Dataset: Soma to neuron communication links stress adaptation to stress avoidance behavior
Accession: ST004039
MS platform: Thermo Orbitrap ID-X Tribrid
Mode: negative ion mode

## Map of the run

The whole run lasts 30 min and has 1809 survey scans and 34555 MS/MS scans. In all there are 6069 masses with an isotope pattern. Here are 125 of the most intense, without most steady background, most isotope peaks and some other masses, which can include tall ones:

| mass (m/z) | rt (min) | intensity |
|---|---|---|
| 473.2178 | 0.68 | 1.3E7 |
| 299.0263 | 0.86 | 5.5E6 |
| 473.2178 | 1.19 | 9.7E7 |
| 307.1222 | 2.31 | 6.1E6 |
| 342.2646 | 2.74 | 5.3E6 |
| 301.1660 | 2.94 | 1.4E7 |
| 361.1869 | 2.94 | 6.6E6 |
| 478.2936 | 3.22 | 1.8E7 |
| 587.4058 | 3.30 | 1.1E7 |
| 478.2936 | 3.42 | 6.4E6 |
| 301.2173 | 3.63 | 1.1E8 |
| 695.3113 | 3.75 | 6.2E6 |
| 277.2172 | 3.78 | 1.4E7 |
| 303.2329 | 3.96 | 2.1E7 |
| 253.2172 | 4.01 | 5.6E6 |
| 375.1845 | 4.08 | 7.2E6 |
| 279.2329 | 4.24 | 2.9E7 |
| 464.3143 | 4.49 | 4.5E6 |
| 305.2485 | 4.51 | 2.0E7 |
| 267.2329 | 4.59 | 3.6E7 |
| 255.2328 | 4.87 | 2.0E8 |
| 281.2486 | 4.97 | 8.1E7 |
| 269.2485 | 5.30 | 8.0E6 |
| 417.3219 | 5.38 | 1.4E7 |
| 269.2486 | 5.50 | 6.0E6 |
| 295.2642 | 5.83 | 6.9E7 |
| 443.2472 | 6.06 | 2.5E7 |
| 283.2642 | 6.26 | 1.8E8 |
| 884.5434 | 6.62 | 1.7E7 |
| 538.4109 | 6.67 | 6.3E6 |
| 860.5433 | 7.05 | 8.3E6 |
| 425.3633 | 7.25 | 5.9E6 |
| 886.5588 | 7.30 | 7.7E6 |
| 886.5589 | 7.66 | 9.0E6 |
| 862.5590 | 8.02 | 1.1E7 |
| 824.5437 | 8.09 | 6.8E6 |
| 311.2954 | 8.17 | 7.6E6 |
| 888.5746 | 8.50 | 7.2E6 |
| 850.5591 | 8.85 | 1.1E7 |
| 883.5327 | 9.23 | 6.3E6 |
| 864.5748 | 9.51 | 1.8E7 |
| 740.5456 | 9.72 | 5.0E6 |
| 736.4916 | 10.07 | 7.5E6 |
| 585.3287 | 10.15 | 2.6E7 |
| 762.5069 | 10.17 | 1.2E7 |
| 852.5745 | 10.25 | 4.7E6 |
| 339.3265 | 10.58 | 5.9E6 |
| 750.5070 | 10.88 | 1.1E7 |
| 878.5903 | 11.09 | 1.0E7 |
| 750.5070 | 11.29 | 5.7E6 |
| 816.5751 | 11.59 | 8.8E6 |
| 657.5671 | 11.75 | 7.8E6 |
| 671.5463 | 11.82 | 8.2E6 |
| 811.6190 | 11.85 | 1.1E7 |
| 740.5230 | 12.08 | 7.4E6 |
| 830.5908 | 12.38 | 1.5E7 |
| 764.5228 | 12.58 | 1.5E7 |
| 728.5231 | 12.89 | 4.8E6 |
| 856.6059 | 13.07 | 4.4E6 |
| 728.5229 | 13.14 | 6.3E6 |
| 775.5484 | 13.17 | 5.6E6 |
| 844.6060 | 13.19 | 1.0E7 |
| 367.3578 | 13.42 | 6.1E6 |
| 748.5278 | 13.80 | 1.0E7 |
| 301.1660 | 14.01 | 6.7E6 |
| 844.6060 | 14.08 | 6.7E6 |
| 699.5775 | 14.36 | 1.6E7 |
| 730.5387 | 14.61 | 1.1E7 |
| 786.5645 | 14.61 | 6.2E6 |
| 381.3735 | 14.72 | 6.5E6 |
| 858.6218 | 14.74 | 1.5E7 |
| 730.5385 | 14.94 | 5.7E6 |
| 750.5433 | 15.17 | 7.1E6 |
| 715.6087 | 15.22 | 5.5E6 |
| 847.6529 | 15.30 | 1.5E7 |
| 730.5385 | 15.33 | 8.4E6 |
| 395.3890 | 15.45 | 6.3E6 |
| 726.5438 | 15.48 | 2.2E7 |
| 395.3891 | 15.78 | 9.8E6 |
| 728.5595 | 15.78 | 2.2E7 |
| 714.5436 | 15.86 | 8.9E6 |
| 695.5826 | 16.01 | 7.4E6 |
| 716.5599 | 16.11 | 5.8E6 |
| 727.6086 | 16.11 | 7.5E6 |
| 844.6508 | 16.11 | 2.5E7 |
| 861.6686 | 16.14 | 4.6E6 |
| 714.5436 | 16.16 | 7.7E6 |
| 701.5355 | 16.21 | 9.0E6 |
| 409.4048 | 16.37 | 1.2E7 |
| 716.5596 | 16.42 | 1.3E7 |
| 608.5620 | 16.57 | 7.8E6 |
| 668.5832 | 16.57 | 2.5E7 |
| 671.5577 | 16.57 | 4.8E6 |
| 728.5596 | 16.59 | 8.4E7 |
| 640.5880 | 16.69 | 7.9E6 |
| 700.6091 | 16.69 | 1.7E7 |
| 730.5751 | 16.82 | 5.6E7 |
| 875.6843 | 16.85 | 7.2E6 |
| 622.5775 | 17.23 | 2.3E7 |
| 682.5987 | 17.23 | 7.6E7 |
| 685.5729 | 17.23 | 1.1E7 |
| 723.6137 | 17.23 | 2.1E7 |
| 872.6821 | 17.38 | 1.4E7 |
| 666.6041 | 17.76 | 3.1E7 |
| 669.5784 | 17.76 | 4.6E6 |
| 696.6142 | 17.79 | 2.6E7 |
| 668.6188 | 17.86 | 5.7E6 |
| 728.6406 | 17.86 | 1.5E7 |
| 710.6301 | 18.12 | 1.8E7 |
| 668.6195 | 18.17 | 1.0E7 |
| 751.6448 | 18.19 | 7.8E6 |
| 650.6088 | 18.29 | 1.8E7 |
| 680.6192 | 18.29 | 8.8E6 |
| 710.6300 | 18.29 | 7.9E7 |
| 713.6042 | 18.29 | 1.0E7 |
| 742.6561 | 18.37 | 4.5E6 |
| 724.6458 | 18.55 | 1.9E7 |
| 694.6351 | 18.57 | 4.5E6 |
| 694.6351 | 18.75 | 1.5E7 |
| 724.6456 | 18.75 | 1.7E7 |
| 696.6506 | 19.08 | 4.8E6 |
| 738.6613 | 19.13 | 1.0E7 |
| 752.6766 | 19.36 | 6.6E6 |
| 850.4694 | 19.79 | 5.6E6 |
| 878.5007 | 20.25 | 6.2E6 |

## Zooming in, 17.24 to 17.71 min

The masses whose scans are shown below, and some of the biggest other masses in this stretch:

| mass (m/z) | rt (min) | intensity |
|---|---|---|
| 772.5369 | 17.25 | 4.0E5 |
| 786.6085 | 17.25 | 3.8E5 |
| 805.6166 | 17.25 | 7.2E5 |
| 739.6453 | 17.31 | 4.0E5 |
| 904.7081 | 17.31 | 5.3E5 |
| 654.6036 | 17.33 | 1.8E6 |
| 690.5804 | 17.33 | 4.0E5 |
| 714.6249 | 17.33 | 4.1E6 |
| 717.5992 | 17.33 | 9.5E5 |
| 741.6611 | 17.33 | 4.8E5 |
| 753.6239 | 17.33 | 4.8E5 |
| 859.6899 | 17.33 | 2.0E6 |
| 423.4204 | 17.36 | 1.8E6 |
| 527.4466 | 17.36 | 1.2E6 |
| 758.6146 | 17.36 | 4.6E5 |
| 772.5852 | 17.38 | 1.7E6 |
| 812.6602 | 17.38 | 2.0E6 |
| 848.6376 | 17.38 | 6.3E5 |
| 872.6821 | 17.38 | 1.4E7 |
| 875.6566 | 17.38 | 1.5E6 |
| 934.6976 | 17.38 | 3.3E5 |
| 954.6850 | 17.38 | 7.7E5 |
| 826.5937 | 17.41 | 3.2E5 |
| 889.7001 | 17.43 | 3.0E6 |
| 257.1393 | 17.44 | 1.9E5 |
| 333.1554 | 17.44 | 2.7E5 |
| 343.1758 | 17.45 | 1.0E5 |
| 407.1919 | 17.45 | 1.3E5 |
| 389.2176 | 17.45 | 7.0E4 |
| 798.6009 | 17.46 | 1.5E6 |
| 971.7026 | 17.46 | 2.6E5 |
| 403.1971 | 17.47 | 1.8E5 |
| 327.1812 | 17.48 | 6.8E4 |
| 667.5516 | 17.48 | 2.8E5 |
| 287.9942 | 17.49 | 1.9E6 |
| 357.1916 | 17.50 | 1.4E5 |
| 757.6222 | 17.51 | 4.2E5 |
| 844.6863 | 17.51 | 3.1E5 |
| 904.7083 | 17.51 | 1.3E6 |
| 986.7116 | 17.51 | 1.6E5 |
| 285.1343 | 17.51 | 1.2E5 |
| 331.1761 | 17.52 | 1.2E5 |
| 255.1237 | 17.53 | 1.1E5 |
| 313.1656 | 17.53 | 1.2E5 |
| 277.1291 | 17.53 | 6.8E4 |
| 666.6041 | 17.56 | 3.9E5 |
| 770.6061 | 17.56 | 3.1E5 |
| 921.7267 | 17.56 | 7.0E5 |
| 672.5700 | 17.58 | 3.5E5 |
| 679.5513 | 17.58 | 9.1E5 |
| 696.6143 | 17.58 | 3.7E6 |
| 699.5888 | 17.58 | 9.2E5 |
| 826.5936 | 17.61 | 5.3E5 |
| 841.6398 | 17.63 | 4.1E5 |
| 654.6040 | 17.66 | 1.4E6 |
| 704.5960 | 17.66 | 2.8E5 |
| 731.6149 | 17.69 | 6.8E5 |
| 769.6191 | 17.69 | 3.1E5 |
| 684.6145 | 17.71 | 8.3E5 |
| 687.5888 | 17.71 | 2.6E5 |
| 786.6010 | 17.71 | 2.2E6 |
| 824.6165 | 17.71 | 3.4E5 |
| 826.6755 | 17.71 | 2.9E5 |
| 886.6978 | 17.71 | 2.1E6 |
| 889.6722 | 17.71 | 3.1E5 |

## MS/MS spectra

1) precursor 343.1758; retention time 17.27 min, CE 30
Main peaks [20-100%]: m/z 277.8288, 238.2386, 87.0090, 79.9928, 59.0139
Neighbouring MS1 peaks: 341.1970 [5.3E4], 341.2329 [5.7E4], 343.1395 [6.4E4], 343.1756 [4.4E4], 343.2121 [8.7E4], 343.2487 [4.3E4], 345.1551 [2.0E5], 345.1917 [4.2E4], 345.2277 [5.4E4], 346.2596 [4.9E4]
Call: The ion is C17H27O7-. (p = 0.95).
Peaks: 59.0139: C2H3O2-; 87.0090: C3H3O3-

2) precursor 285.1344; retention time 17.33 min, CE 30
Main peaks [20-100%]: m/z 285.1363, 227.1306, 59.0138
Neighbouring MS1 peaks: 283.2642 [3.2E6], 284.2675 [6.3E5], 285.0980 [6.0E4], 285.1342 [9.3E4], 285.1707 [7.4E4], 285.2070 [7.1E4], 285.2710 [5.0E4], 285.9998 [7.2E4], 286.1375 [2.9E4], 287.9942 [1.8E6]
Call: The ion is C14H21O6-. This scan alone may not settle the call. (p = 0.95) The spectrum may be mixed.
Peaks: 59.0138: C2H3O2-; 285.1363: precursor

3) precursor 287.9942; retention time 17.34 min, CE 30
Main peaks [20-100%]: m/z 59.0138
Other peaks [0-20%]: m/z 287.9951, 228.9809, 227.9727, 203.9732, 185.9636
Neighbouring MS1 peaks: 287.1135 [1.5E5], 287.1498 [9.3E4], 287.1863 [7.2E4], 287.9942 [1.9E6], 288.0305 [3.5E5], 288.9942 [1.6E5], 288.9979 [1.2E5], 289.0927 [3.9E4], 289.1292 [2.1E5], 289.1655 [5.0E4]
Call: Mass differences fit C2H4O2 to 227.9727. Ranked ion formulas (unconfirmed): C8H8N3O5P2- 0.63. If right, neutral C8H9N3O5P2, [M-H]-. Assuming C8H8N3O5P2-: assigned ions: 227.9727 C6H4N3O3P2-, 203.9732 C4H4N3O3P2-, 59.0138 C2H3O2-. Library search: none.

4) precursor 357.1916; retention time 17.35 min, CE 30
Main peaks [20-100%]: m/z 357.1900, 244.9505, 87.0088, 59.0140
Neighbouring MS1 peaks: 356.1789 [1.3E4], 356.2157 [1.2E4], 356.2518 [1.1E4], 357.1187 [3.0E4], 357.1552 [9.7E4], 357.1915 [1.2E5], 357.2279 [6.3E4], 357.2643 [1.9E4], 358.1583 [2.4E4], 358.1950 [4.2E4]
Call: Best ion formula, uncertain: C18H29O7-. (p = 0.90) The spectrum may be mixed.
Peaks: 59.0140: C2H3O2-; 87.0088: C3H3O3-; 357.1900: precursor

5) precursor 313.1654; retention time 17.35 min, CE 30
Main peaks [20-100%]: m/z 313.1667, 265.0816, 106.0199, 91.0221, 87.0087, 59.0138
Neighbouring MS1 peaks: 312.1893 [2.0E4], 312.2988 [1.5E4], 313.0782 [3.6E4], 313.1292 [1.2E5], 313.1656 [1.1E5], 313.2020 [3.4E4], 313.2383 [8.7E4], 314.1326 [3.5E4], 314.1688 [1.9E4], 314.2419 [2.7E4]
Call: Best ion formula, uncertain: C16H25O6-. The spectrum may be mixed.

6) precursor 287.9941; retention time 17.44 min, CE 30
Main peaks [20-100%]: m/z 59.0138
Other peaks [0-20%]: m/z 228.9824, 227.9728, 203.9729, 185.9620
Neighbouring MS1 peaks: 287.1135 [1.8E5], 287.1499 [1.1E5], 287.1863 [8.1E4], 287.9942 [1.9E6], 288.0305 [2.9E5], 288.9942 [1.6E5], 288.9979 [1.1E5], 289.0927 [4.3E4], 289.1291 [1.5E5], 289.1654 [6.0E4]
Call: Mass differences fit C2H4O2 to 227.9728. Ranked ion formulas (unconfirmed): C8H8N3O5P2- 0.60. If right, neutral C8H9N3O5P2, [M-H]-. Assuming C8H8N3O5P2-: fragment formulas: 227.9728 C6H4N3O3P2-, 203.9729 C4H4N3O3P2-, 59.0138 C2H3O2-. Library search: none.

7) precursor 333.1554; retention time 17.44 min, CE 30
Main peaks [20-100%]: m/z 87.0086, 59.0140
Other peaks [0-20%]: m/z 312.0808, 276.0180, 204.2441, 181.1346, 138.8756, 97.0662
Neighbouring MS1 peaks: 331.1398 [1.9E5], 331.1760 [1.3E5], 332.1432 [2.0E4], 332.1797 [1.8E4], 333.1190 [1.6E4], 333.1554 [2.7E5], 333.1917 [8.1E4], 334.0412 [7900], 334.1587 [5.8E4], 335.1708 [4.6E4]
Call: The ion is C15H25O8-. This scan alone may not settle the call. (p = 0.96).
Peaks: 59.0140: C2H3O2-; 87.0086: C3H3O3-; 97.0662: C6H9O-

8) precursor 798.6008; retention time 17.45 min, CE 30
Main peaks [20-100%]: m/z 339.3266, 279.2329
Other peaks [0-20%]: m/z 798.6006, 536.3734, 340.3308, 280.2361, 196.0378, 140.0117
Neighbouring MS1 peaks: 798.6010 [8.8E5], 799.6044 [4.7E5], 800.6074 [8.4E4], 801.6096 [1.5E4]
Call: phosphatidylethanolamine; PE 18:2_22:0; C45H86NO8P; [M-H]-.
Peaks: 279.2329: C18H31O2-; 339.3266: C22H43O2-; 536.3734: C27H55NO7P-; 798.6006: precursor

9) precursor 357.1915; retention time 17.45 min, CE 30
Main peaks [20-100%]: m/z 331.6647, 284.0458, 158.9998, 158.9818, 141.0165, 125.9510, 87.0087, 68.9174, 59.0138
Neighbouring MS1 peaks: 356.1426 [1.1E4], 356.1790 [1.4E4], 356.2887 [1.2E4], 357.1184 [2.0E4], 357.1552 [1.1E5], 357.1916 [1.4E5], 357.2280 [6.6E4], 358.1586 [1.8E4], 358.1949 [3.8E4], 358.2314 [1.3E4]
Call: Best ion formula, uncertain: C18H29O7-. Some main peaks are unassigned, so the spectrum may be mixed. The spectrum may be mixed.

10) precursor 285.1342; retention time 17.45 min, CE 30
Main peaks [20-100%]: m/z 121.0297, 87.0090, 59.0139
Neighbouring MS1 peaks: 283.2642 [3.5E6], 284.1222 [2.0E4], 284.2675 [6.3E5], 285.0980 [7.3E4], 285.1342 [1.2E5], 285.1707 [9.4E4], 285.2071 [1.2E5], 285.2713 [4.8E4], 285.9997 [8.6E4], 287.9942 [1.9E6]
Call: The ion is C14H21O6-. (p = 0.99).
Peaks: 59.0139: C2H3O2-; 87.0090: C3H3O3-; 121.0297: C7H5O2-

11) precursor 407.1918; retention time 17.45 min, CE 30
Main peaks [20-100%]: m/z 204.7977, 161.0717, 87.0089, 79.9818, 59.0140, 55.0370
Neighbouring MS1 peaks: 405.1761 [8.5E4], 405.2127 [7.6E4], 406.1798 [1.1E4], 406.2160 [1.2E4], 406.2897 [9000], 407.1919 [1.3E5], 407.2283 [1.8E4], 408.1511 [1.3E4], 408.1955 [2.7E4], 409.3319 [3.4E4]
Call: Best ion formula, uncertain: C18H31O10-. Some main peaks are unassigned, so the spectrum may be mixed.

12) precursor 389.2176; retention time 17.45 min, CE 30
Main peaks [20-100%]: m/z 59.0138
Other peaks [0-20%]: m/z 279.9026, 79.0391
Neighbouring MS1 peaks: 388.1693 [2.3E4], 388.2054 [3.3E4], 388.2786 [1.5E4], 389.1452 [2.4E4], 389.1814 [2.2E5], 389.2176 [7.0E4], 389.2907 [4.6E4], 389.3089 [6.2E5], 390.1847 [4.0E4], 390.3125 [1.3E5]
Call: Best ion formula, uncertain: C19H33O8-. (p = 0.85) The spectrum may be mixed.
Peaks: 59.0138: C2H3O2-

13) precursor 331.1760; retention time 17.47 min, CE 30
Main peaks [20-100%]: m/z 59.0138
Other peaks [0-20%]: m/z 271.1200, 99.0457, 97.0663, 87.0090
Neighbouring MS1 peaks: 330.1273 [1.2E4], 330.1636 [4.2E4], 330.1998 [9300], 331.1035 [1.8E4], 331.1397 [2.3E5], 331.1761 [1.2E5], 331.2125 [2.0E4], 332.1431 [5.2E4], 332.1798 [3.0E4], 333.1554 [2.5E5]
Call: The ion is C16H27O7-. (p = 0.98).
Peaks: 59.0138: C2H3O2-; 87.0090: C3H3O3-; 97.0663: C6H9O-; 99.0457: C5H7O2-

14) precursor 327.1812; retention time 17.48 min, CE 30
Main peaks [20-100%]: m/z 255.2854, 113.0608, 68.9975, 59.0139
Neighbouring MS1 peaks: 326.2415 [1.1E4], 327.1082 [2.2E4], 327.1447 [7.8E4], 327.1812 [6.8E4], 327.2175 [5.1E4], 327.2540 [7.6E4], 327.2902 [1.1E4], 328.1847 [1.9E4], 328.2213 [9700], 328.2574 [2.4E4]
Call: Best ion formula, uncertain: C17H27O6-. (p = 0.90) The spectrum may be mixed.
Peaks: 59.0139: C2H3O2-; 68.9975: C3HO2-; 113.0608: C6H9O2-

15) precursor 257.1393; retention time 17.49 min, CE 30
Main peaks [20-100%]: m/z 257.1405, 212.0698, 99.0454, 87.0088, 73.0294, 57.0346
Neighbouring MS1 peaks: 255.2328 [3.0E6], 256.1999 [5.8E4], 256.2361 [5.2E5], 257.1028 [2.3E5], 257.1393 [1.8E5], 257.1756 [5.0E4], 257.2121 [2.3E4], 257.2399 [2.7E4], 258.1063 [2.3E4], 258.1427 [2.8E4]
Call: The ion is C13H21O5-. (p = 0.97).
Peaks: 57.0346: C3H5O-; 73.0294: C3H5O2-; 87.0088: C3H3O3-; 99.0454: C5H7O2-; 257.1405: precursor

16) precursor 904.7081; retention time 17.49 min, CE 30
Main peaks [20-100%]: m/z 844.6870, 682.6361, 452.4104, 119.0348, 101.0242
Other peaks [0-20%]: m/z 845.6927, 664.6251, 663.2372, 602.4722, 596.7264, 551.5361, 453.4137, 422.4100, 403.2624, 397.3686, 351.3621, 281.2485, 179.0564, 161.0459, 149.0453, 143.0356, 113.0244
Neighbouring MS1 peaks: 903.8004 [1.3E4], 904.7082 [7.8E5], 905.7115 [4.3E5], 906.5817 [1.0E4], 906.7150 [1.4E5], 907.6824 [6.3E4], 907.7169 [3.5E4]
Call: C50H98NO12-; most likely C48H95NO10 as [M+CH3COO]-. No structure assigned. (p = 0.95).
Peaks: 101.0242: C4H5O3-; 113.0244: C5H5O3-; 119.0348: C4H7O4-; 143.0356: C6H7O4-; 161.0459: C6H9O5-; 179.0564: C6H11O6-; 281.2485: C18H33O2-; 397.3686: C25H49O3-; 452.4104: C28H54NO3-; 664.6251: C42H82NO4-; 682.6361: C42H84NO5-; 844.6870: C48H94NO10- (C2H4O2 lost)

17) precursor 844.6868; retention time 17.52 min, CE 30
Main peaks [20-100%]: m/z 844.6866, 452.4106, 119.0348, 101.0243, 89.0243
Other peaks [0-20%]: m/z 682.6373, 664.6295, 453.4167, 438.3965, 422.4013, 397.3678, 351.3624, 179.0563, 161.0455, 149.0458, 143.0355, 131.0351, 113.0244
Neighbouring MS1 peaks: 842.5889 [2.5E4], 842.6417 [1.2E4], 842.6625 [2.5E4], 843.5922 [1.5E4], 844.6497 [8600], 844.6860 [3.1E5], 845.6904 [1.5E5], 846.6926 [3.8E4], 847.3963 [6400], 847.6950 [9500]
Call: Appears at about the same time as scan 16, and the two masses fit one molecule, C48H95NO10, as [M+CH3COO]- there and [M-H]- here. The ion is then C48H94NO10-.
Peaks: 89.0243: C3H5O3-; 101.0243: C4H5O3-; 113.0244: C5H5O3-; 119.0348: C4H7O4-; 143.0355: C6H7O4-; 161.0455: C6H9O5-; 179.0563: C6H11O6-; 351.3624: C24H47O-; 397.3678: C25H49O3-; 452.4106: C28H54NO3-; 682.6373: C42H84NO5-; 844.6866: precursor

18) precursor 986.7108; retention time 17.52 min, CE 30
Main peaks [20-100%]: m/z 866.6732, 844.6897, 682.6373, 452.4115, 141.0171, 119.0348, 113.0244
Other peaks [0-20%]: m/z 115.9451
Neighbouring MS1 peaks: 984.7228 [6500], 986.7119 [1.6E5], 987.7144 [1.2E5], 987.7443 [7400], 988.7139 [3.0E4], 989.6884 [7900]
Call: No formula scored well. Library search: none.

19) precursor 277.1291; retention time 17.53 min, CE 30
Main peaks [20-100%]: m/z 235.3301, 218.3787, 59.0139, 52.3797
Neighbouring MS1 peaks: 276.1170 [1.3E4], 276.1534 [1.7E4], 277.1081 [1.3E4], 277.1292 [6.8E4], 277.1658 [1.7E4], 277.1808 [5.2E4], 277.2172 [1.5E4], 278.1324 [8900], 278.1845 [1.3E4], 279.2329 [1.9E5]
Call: The ion is C12H21O7-. This ion alone may not settle the call. The spectrum may be mixed.

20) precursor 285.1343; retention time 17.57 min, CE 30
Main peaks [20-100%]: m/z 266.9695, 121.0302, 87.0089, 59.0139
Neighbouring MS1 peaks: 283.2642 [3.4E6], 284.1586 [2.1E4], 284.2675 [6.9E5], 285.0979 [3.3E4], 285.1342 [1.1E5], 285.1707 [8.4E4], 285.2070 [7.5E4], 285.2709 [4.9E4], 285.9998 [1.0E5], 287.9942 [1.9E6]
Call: The ion is C14H21O6-. (p = 0.91).
Peaks: 59.0139: C2H3O2-; 87.0089: C3H3O3-; 121.0302: C7H5O2-

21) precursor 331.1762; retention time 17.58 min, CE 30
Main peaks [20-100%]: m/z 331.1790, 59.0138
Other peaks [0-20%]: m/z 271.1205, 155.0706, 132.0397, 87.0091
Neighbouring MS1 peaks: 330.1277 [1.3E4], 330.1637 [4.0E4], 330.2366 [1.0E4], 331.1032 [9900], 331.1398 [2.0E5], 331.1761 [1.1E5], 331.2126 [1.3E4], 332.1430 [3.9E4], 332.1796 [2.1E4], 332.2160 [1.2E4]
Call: The ion is C16H27O7-. (p = 0.98).
Peaks: 59.0138: C2H3O2-; 87.0091: C3H3O3-; 155.0706: C8H11O3-; 331.1790: precursor

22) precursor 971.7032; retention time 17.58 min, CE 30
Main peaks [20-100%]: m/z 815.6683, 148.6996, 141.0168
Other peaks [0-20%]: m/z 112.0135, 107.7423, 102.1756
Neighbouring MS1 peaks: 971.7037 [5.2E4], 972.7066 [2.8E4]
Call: Best ion formula, uncertain: C51H101N2NaO11P-. This ion alone may not settle the call. (p = 0.64).
Peaks: 141.0168: C4H6NaO4-

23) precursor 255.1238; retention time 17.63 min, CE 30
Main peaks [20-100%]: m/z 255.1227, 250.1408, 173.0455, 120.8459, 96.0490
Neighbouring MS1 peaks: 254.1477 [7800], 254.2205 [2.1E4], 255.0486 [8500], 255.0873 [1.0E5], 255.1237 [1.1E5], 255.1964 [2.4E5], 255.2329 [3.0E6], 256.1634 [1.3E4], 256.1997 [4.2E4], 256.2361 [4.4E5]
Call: Best ion formula, uncertain: C13H19O5-. This scan alone may not settle the call. The spectrum may be mixed.

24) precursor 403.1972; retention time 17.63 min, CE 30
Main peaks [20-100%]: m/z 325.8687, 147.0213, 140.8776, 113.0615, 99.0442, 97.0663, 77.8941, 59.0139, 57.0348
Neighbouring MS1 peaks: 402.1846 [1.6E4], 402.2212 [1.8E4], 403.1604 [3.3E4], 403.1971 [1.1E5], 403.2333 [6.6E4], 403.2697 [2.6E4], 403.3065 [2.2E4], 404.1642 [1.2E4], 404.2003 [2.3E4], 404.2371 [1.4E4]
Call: The ion is C19H31O9-. (p = 1.00).
Peaks: 57.0348: C3H5O-; 59.0139: C2H3O2-; 97.0663: C6H9O-; 99.0442: C5H7O2-; 113.0615: C6H9O2-

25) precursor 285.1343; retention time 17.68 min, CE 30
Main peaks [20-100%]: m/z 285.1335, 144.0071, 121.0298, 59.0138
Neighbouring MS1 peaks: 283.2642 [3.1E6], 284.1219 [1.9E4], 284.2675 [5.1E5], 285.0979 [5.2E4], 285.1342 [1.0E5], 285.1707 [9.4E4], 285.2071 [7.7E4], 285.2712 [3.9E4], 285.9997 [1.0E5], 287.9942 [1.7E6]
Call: The ion is C14H21O6-. (p = 0.91).
Peaks: 59.0138: C2H3O2-; 121.0298: C7H5O2-; 144.0071: C5H4O5-•; 285.1335: precursor

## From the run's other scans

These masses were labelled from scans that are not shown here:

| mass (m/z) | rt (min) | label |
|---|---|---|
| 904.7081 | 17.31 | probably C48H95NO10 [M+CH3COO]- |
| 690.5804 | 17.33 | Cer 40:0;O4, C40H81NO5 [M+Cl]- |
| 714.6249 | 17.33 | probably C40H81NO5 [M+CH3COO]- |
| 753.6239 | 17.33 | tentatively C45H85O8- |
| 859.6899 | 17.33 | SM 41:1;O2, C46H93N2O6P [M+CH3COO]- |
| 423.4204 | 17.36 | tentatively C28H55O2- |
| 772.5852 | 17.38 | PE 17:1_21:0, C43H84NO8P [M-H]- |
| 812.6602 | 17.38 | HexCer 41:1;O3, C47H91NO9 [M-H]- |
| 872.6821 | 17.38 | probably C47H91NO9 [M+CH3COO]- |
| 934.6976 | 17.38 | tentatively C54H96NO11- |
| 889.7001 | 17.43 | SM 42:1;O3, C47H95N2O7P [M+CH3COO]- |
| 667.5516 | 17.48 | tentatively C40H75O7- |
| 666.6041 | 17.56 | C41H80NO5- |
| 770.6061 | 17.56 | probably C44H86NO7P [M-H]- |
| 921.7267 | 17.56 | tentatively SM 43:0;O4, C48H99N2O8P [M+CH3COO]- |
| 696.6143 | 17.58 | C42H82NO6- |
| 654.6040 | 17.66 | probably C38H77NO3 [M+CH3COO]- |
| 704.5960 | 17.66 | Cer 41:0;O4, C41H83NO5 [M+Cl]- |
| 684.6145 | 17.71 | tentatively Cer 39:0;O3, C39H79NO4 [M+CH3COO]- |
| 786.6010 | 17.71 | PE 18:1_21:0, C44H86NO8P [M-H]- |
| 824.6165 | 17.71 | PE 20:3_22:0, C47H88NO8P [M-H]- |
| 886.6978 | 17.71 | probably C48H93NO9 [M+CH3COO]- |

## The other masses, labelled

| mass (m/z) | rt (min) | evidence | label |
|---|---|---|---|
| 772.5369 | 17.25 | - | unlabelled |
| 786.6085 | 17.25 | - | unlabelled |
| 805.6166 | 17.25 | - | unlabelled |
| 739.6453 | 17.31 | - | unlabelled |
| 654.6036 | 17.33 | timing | probably [M-H]- of the molecule that gives 690.5804 (Cer 40:0;O4) |
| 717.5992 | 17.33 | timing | probably [M+NO3]- of the molecule that gives 690.5804 (Cer 40:0;O4) |
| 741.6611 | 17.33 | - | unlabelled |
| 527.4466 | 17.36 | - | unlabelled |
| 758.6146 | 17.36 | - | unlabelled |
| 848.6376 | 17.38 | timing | probably [M+Cl]- of the molecule that gives 812.6602 (HexCer 41:1;O3) |
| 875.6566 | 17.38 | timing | probably [M+NO3]- of the molecule that gives 812.6602 (HexCer 41:1;O3) |
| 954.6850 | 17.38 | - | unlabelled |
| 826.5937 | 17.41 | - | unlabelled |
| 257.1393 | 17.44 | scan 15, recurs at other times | C13H21O5- (perhaps background, or a peak's tail) |
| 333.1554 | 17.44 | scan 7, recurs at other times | probably C15H25O8- (perhaps background, or a peak's tail) |
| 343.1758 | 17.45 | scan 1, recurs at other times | C17H27O7- (perhaps background, or a peak's tail) |
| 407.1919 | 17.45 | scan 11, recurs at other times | tentatively C18H31O10- (the spectrum may be mixed) (perhaps background, or a peak's tail) |
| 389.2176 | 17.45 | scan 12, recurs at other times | tentatively C19H33O8- (the spectrum may be mixed) (perhaps background, or a peak's tail) |
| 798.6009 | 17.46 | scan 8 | PE 18:2_22:0, C45H86NO8P [M-H]- |
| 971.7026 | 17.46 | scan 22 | tentatively C51H101N2NaO11P- |
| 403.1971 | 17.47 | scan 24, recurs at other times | C19H31O9- (perhaps background, or a peak's tail) |
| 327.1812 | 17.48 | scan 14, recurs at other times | tentatively C17H27O6- (the spectrum may be mixed) (perhaps background, or a peak's tail) |
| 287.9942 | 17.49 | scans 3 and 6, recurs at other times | unlabelled (perhaps background, or a peak's tail) |
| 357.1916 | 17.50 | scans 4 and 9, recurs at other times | tentatively C18H29O7- (the spectrum may be mixed) (perhaps background, or a peak's tail) |
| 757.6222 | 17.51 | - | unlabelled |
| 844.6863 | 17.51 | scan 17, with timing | probably [M-H]- of the molecule that gives 904.7083 (C48H95NO10) |
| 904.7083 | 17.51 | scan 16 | probably C48H95NO10 [M+CH3COO]- |
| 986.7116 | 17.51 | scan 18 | unlabelled |
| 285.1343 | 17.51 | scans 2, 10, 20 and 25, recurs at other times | probably C14H21O6- (the spectrum may be mixed) (perhaps background, or a peak's tail) |
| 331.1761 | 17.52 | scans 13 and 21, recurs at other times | C16H27O7- (perhaps background, or a peak's tail) |
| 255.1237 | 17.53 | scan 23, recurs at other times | tentatively C13H19O5- (the spectrum may be mixed) (perhaps background, or a peak's tail) |
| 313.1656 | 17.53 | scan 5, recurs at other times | tentatively C16H25O6- (the spectrum may be mixed) (perhaps background, or a peak's tail) |
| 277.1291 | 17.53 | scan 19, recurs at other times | probably C12H21O7- (the spectrum may be mixed) (perhaps background, or a peak's tail) |
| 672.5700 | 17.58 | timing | probably [M+Cl]- of the molecule that gives 696.6143 (C40H79NO4) |
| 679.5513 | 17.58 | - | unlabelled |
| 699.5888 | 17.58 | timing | probably [M+NO3]- of the molecule that gives 696.6143 (C40H79NO4) |
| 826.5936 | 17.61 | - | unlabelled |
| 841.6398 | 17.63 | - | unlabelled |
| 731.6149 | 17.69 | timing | probably [M+NO3]- of the molecule that gives 704.5960 (Cer 41:0;O4) |
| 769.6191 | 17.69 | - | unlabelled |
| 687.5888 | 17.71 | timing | probably [M+NO3]- of the molecule that gives 684.6145 (tentatively Cer 39:0;O3) |
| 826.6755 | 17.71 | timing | probably [M-H]- of the molecule that gives 886.6978 (C48H93NO9) |
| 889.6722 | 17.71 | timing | probably [M+NO3]- of the molecule that gives 886.6978 (C48H93NO9) |

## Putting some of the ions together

- At 17.33 min, 3 masses probably come from one molecule, Cer 40:0;O4 (C40H81NO5): 690.5804 [M+Cl]-, 654.6036 [M-H]- and 717.5992 [M+NO3]-.
- At 17.38 min, 3 masses probably come from one molecule, HexCer 41:1;O3 (C47H91NO9): 812.6602 [M-H]-, 848.6376 [M+Cl]- and 875.6566 [M+NO3]-.
- At 17.51 min, 2 masses probably come from one molecule, C48H95NO10: 904.7083 [M+CH3COO]- and 844.6863 [M-H]-.
- At 17.58 min, 3 masses probably come from one molecule, C40H79NO4: 696.6143 [M+CH3COO]-, 672.5700 [M+Cl]- and 699.5888 [M+NO3]-.
- At 17.66 min, 2 masses probably come from one molecule, Cer 41:0;O4 (C41H83NO5): 704.5960 [M+Cl]- and 731.6149 [M+NO3]-.
- At 17.71 min, 2 masses probably come from one molecule, tentatively Cer 39:0;O3 (C39H79NO4): 684.6145 [M+CH3COO]- and 687.5888 [M+NO3]-.
- At 17.71 min, 3 masses probably come from one molecule, C48H93NO9: 886.6978 [M+CH3COO]-, 826.6755 [M-H]- and 889.6722 [M+NO3]-.